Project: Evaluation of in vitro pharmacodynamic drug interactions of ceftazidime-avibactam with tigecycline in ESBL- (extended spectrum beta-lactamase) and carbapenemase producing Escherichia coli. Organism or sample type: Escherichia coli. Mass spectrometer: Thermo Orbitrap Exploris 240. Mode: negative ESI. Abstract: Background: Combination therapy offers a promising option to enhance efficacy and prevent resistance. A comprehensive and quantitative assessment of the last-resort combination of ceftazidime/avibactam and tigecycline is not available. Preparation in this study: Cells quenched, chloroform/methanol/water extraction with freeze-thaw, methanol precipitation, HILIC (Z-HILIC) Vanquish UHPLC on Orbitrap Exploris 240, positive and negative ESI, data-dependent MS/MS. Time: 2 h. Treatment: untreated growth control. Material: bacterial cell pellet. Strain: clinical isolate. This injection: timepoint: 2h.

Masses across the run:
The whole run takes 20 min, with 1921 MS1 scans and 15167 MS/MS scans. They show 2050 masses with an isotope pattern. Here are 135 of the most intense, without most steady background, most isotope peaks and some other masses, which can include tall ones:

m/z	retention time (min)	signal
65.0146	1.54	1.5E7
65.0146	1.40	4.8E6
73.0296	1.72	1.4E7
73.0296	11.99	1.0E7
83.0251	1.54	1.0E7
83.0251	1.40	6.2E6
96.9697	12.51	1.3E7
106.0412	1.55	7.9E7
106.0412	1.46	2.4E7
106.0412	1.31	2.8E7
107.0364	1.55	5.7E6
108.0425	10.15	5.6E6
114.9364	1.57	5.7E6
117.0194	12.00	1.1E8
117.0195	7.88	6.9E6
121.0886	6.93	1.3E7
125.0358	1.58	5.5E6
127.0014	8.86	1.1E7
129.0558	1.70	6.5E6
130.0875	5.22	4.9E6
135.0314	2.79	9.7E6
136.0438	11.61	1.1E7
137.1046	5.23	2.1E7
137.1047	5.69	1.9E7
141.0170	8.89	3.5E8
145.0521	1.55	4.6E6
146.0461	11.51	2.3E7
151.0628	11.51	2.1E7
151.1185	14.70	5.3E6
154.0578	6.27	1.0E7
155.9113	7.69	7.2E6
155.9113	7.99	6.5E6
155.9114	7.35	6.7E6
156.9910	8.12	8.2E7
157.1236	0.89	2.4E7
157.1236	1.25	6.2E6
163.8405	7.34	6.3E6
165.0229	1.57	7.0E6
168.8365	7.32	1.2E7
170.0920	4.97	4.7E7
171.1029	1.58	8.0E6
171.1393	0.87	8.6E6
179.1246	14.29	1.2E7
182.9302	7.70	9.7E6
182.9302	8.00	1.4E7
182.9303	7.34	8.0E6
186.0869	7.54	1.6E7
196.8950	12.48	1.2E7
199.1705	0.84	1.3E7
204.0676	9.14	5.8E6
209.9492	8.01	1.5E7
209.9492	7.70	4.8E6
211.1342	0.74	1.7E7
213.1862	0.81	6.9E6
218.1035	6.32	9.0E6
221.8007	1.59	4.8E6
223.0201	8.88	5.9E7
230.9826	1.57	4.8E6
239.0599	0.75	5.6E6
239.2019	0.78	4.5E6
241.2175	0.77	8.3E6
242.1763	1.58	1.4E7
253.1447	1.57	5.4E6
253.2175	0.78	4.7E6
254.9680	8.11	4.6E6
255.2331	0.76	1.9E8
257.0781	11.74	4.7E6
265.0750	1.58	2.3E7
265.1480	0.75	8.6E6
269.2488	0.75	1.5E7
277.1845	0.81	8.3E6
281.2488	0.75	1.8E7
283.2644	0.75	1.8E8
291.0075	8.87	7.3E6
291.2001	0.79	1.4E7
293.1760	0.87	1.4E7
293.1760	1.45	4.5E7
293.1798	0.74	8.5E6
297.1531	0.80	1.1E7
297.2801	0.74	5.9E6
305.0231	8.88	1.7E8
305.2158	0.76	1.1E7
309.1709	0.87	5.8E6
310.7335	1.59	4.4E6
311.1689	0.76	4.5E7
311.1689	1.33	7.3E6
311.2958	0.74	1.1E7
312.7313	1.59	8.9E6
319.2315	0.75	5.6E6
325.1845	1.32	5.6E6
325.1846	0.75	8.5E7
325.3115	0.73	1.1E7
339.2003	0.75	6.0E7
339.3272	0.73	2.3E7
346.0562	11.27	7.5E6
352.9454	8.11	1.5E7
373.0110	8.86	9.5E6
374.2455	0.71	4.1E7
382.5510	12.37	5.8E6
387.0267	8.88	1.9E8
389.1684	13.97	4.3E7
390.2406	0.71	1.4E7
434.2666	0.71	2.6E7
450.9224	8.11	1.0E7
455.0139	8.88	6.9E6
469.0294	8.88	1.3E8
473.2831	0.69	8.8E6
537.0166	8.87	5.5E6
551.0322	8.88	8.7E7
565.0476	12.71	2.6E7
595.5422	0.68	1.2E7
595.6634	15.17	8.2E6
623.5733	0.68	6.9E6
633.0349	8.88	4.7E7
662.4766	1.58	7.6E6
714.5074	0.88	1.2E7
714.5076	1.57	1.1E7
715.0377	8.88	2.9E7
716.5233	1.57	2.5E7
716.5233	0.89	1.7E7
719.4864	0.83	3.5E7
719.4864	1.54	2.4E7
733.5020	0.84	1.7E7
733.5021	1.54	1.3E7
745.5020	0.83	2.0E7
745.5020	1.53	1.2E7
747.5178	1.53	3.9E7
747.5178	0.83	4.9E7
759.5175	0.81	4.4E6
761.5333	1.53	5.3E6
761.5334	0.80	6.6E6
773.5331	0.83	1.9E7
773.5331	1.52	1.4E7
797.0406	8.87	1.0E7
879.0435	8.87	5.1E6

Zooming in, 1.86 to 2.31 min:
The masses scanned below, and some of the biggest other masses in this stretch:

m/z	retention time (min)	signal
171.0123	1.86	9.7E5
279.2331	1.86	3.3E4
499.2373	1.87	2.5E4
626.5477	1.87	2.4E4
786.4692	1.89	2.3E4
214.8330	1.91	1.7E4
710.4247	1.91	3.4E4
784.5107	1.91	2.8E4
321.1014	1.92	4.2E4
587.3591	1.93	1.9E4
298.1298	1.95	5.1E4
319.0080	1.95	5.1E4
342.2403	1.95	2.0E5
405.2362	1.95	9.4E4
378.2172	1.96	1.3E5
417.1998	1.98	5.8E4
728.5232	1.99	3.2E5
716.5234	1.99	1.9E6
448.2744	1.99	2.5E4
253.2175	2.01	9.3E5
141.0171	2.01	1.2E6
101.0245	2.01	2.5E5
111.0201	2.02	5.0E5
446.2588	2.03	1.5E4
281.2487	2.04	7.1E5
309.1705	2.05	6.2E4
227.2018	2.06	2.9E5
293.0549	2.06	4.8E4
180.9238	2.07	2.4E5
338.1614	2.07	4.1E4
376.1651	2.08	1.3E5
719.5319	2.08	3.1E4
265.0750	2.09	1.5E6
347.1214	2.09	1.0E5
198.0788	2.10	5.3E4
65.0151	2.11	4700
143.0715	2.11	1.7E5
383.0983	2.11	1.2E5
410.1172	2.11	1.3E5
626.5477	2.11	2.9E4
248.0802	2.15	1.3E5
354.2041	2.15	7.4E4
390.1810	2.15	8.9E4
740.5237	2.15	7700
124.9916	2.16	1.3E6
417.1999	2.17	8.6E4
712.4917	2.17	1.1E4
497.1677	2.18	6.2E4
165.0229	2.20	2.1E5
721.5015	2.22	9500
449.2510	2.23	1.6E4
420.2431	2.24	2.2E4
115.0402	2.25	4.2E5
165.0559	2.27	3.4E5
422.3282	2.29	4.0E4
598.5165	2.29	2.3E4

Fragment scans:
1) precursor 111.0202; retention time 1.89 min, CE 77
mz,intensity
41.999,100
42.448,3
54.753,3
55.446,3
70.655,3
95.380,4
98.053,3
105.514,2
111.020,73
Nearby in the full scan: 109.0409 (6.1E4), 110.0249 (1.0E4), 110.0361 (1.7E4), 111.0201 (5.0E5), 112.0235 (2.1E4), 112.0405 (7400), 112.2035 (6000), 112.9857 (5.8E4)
The ion is C4H3N2O2-. This scan alone may not settle the call. (p = 0.98)

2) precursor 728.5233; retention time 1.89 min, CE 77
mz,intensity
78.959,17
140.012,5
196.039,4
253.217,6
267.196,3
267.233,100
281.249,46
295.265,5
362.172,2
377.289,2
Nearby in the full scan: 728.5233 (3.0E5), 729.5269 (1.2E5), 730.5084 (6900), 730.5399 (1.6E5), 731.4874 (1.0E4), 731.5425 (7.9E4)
Assigned ions: 295.265 C19H35O2-, 281.249 C18H33O2-, 267.233 C17H31O2-, 253.217 C16H29O2-, 140.012 C2H7NO4P-, 78.959 O3P-. [M-H]- of PE 17:1_18:1, C40H76NO8P (rule-based lipid annotation). Double-bond positions are not determined.

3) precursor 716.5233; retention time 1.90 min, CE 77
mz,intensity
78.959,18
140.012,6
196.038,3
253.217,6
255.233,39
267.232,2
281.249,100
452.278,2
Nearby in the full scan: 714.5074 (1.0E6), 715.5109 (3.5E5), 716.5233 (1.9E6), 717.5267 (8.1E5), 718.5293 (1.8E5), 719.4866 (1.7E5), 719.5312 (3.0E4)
Assigned product ions: 281.249 C18H33O2-, 255.233 C16H31O2-. Lipid: PE 16:0_18:1 (C39H76NO8P, [M-H]-). Double-bond positions are not determined.

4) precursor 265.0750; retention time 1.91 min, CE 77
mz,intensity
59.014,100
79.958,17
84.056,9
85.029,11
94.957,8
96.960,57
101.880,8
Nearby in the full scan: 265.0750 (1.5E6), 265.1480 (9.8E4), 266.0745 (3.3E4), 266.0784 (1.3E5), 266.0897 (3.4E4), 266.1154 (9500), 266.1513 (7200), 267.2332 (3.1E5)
C10H17O6S-; most likely C10H18O6S as [M-H]-. No structure assigned. This scan alone may not settle the call. (p = 0.71)

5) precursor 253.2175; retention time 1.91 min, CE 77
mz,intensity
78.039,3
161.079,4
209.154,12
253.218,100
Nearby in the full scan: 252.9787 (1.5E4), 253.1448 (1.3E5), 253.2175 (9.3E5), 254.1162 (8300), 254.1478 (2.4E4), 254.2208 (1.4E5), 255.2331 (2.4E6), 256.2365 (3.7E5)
The ion is C16H29O2-. May be an in-source fragment. (p = 1.00)

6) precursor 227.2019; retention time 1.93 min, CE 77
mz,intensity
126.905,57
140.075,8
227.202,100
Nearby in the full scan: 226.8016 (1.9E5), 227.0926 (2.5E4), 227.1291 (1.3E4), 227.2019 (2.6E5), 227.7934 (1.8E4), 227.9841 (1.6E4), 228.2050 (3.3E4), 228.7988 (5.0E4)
The ion is C14H27O2-. This scan alone may not settle the call.

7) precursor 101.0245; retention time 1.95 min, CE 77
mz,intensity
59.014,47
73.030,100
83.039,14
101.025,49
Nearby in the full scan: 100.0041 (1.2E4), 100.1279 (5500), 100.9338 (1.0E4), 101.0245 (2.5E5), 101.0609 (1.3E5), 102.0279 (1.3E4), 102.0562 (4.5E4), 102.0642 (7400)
Peaks explained: 73.030 C3H5O2-, 59.014 C2H3O2-. C4H5O3-; most likely C4H6O3 as [M-H]-. No structure assigned. (p = 0.96)

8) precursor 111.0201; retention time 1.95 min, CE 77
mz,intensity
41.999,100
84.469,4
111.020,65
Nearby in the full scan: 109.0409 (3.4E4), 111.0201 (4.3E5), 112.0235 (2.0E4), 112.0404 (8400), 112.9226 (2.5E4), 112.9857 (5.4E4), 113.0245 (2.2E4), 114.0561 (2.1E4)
The ion is C4H3N2O2-. This scan alone may not settle the call. (p = 0.98)

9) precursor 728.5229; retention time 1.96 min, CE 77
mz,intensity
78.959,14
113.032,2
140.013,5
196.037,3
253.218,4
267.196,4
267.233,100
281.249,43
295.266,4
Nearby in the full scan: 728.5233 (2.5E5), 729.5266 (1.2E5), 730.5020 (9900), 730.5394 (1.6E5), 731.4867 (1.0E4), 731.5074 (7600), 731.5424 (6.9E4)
Fragment formulas: 281.249 C18H33O2-, 267.233 C17H31O2-, 78.959 O3P-. PE 17:1_18:1, C40H76NO8P, [M-H]-; phosphatidylethanolamine by its class-specific fragments. Chain lengths come from the fragments; sn-positions and double-bond positions are open.

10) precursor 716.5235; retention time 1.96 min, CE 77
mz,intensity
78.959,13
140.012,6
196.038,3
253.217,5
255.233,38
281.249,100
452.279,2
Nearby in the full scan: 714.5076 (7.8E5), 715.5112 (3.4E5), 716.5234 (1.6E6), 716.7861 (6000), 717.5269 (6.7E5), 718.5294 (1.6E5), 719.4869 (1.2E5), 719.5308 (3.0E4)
Assigned ions: 281.249 C18H33O2-, 255.233 C16H31O2-, 253.217 C16H29O2-, 140.012 C2H7NO4P-, 78.959 O3P-. PE 16:0_18:1, C39H76NO8P, [M-H]-; phosphatidylethanolamine by its class-specific fragments.

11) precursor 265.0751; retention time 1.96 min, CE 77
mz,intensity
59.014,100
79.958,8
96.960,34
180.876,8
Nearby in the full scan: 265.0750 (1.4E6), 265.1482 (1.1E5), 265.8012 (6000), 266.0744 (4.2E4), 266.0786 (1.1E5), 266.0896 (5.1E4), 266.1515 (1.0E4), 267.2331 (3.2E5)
C10H17O6S-; most likely C10H18O6S as [M-H]-. No structure assigned. This scan alone may not settle the call. (p = 0.74)

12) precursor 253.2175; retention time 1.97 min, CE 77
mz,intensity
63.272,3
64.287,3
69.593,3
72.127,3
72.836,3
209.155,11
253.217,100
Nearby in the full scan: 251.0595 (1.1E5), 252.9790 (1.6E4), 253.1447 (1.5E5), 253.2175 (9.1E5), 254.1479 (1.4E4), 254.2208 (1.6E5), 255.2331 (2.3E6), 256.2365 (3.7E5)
The ion is C16H29O2-. This scan alone may not settle the call.

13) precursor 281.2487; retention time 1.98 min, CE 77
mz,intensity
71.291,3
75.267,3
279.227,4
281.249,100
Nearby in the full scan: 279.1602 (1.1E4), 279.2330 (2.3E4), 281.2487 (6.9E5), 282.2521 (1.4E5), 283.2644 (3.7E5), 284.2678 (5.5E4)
Best ion formula, uncertain: C18H33O2-. This scan alone may not settle the call.

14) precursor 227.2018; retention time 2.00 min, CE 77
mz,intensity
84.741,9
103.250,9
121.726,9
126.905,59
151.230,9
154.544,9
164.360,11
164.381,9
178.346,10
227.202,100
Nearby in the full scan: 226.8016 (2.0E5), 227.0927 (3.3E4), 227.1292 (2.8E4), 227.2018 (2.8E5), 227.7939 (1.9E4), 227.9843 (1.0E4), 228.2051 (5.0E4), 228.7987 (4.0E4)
The ion is C14H27O2-. This scan alone may not settle the call.

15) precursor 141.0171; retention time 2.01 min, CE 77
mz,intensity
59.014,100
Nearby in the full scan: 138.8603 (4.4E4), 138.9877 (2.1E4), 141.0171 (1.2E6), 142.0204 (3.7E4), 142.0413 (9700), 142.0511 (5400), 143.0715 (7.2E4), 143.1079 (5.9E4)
Best ion formula, uncertain: C4H6NaO4-. This ion alone may not settle the call. (p = 0.89)

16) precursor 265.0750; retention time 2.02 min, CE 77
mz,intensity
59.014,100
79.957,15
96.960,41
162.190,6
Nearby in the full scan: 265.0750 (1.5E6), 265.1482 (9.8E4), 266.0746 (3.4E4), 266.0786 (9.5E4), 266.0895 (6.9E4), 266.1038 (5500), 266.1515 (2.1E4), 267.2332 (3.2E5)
Best ion formula, uncertain: C10H17O6S-. This scan alone may not settle the call. (p = 0.87)

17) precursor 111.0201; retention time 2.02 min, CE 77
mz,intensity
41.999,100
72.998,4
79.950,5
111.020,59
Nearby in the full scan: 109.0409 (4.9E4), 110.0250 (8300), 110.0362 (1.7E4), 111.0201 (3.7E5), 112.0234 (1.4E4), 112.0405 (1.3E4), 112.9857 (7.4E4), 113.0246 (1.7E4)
The ion is C4H3N2O2-. (p = 1.00)

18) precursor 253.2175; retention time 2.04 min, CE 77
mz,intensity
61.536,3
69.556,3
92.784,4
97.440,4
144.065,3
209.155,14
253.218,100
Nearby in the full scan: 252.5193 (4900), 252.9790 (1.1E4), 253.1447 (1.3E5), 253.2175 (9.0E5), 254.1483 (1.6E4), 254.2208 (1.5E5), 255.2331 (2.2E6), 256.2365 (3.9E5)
The ion is C16H29O2-. This scan alone may not settle the call.

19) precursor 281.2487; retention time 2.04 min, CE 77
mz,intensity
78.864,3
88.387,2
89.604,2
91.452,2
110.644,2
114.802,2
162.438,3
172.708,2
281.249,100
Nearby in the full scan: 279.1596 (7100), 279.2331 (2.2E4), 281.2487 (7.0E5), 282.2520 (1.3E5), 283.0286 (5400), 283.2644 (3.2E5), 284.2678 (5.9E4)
The ion is C18H33O2-. This scan alone may not settle the call.

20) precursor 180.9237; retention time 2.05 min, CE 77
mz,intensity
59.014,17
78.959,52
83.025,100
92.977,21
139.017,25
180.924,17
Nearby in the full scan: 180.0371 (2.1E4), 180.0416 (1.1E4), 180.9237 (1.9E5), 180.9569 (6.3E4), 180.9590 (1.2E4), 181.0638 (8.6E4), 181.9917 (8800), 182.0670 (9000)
Not annotated.

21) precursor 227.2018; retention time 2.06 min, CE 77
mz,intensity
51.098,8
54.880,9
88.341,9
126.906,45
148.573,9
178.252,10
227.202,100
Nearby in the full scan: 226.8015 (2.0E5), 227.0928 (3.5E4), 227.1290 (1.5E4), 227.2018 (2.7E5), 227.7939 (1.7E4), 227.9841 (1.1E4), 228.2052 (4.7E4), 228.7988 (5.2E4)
The ion is C14H27O2-. This scan alone may not settle the call.

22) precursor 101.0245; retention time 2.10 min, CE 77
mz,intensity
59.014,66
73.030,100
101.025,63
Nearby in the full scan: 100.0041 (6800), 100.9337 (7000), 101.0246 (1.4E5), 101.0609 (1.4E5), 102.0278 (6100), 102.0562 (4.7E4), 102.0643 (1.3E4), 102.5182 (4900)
Losses from the precursor: CO to 73.030, C2H2O to 59.014. C4H5O3-; most likely C4H6O3 as [M-H]-. No structure assigned. This scan alone may not settle the call. (p = 0.82) The spectrum may be mixed.

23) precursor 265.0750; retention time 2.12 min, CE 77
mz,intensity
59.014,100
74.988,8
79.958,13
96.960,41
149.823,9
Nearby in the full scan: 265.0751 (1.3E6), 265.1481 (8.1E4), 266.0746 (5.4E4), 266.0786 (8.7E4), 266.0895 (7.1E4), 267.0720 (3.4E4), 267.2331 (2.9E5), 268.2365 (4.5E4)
C10H17O6S-; most likely C10H18O6S as [M-H]-. No structure assigned. This scan alone may not settle the call. (p = 0.74)

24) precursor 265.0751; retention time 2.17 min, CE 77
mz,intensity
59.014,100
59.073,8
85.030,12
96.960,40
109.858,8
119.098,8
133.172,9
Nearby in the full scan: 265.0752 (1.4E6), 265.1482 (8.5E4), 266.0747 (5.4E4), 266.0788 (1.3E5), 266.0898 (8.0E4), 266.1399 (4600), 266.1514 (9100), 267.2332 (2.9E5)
C10H17O6S-; most likely C10H18O6S as [M-H]-. No structure assigned. This scan alone may not settle the call. (p = 0.74)

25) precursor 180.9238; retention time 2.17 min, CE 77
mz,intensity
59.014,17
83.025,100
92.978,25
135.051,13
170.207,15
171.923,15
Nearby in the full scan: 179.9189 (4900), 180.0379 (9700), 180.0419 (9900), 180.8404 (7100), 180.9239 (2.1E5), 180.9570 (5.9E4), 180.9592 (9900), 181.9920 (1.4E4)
Unassigned.

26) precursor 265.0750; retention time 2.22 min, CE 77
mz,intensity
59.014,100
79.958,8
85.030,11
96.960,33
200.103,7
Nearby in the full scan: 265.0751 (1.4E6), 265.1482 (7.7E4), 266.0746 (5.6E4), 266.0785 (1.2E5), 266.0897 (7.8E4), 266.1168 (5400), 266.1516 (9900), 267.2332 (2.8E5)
The ion is C10H17O6S-. This scan alone may not settle the call. (p = 0.91)

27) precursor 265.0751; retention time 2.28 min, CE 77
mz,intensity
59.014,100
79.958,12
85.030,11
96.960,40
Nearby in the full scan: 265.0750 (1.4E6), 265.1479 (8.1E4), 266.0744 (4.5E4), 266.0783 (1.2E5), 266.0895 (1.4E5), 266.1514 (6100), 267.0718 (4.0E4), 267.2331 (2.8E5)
Best ion formula, uncertain: C10H17O6S-. This scan alone may not settle the call. (p = 0.87)

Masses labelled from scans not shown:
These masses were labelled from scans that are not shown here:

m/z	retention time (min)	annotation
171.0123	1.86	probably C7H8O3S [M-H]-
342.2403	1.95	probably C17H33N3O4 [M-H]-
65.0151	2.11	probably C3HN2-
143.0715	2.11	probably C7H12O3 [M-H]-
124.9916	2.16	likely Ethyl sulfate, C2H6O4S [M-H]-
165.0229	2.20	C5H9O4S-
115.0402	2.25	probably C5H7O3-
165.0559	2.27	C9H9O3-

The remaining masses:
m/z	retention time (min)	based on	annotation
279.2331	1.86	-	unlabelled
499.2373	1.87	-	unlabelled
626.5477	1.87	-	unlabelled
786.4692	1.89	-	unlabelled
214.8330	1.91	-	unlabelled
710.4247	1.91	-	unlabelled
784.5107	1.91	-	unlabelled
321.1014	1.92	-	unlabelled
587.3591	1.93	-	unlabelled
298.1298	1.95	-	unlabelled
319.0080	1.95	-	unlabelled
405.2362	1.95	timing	probably [M+NO3]- of the molecule that gives 342.2403 (C17H33N3O4)
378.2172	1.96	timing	probably [M+Cl]- of the molecule that gives 342.2403 (C17H33N3O4)
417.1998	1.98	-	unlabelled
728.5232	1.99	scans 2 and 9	PE 17:1_18:1, C40H76NO8P [M-H]-
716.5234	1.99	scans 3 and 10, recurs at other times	PE 16:0_18:1, C39H76NO8P [M-H]- (perhaps background, or a peak's tail)
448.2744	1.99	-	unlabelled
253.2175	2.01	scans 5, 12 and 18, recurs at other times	C16H29O2- (perhaps background, or a peak's tail)
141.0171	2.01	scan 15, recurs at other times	tentatively C4H6NaO4- (perhaps background, or a peak's tail)
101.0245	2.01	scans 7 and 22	probably C4H6O3 [M-H]-
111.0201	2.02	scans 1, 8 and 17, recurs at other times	probably C4H3N2O2- (perhaps background, or a peak's tail)
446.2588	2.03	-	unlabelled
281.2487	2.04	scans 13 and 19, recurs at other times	tentatively C18H33O2- (perhaps background, or a peak's tail)
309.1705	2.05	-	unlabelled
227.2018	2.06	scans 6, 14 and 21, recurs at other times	probably C14H27O2- (perhaps background, or a peak's tail)
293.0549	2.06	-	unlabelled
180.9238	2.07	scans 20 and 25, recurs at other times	unlabelled (perhaps background, or a peak's tail)
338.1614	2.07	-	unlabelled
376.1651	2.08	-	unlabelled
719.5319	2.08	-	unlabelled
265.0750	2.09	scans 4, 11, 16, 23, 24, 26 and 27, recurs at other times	probably C10H18O6S [M-H]- (perhaps background, or a peak's tail)
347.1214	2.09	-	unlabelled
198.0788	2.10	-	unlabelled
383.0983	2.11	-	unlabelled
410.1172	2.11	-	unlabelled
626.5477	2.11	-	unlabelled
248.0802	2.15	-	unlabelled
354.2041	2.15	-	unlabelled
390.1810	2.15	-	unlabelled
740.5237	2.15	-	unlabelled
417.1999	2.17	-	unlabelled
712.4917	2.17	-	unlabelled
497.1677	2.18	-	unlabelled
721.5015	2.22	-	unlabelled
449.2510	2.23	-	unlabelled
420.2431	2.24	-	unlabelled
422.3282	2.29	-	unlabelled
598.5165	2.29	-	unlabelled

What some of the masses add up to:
- At 1.95 min, 3 masses probably come from one molecule, C17H33N3O4: 342.2403 [M-H]-, 378.2172 [M+Cl]- and 405.2362 [M+NO3]-.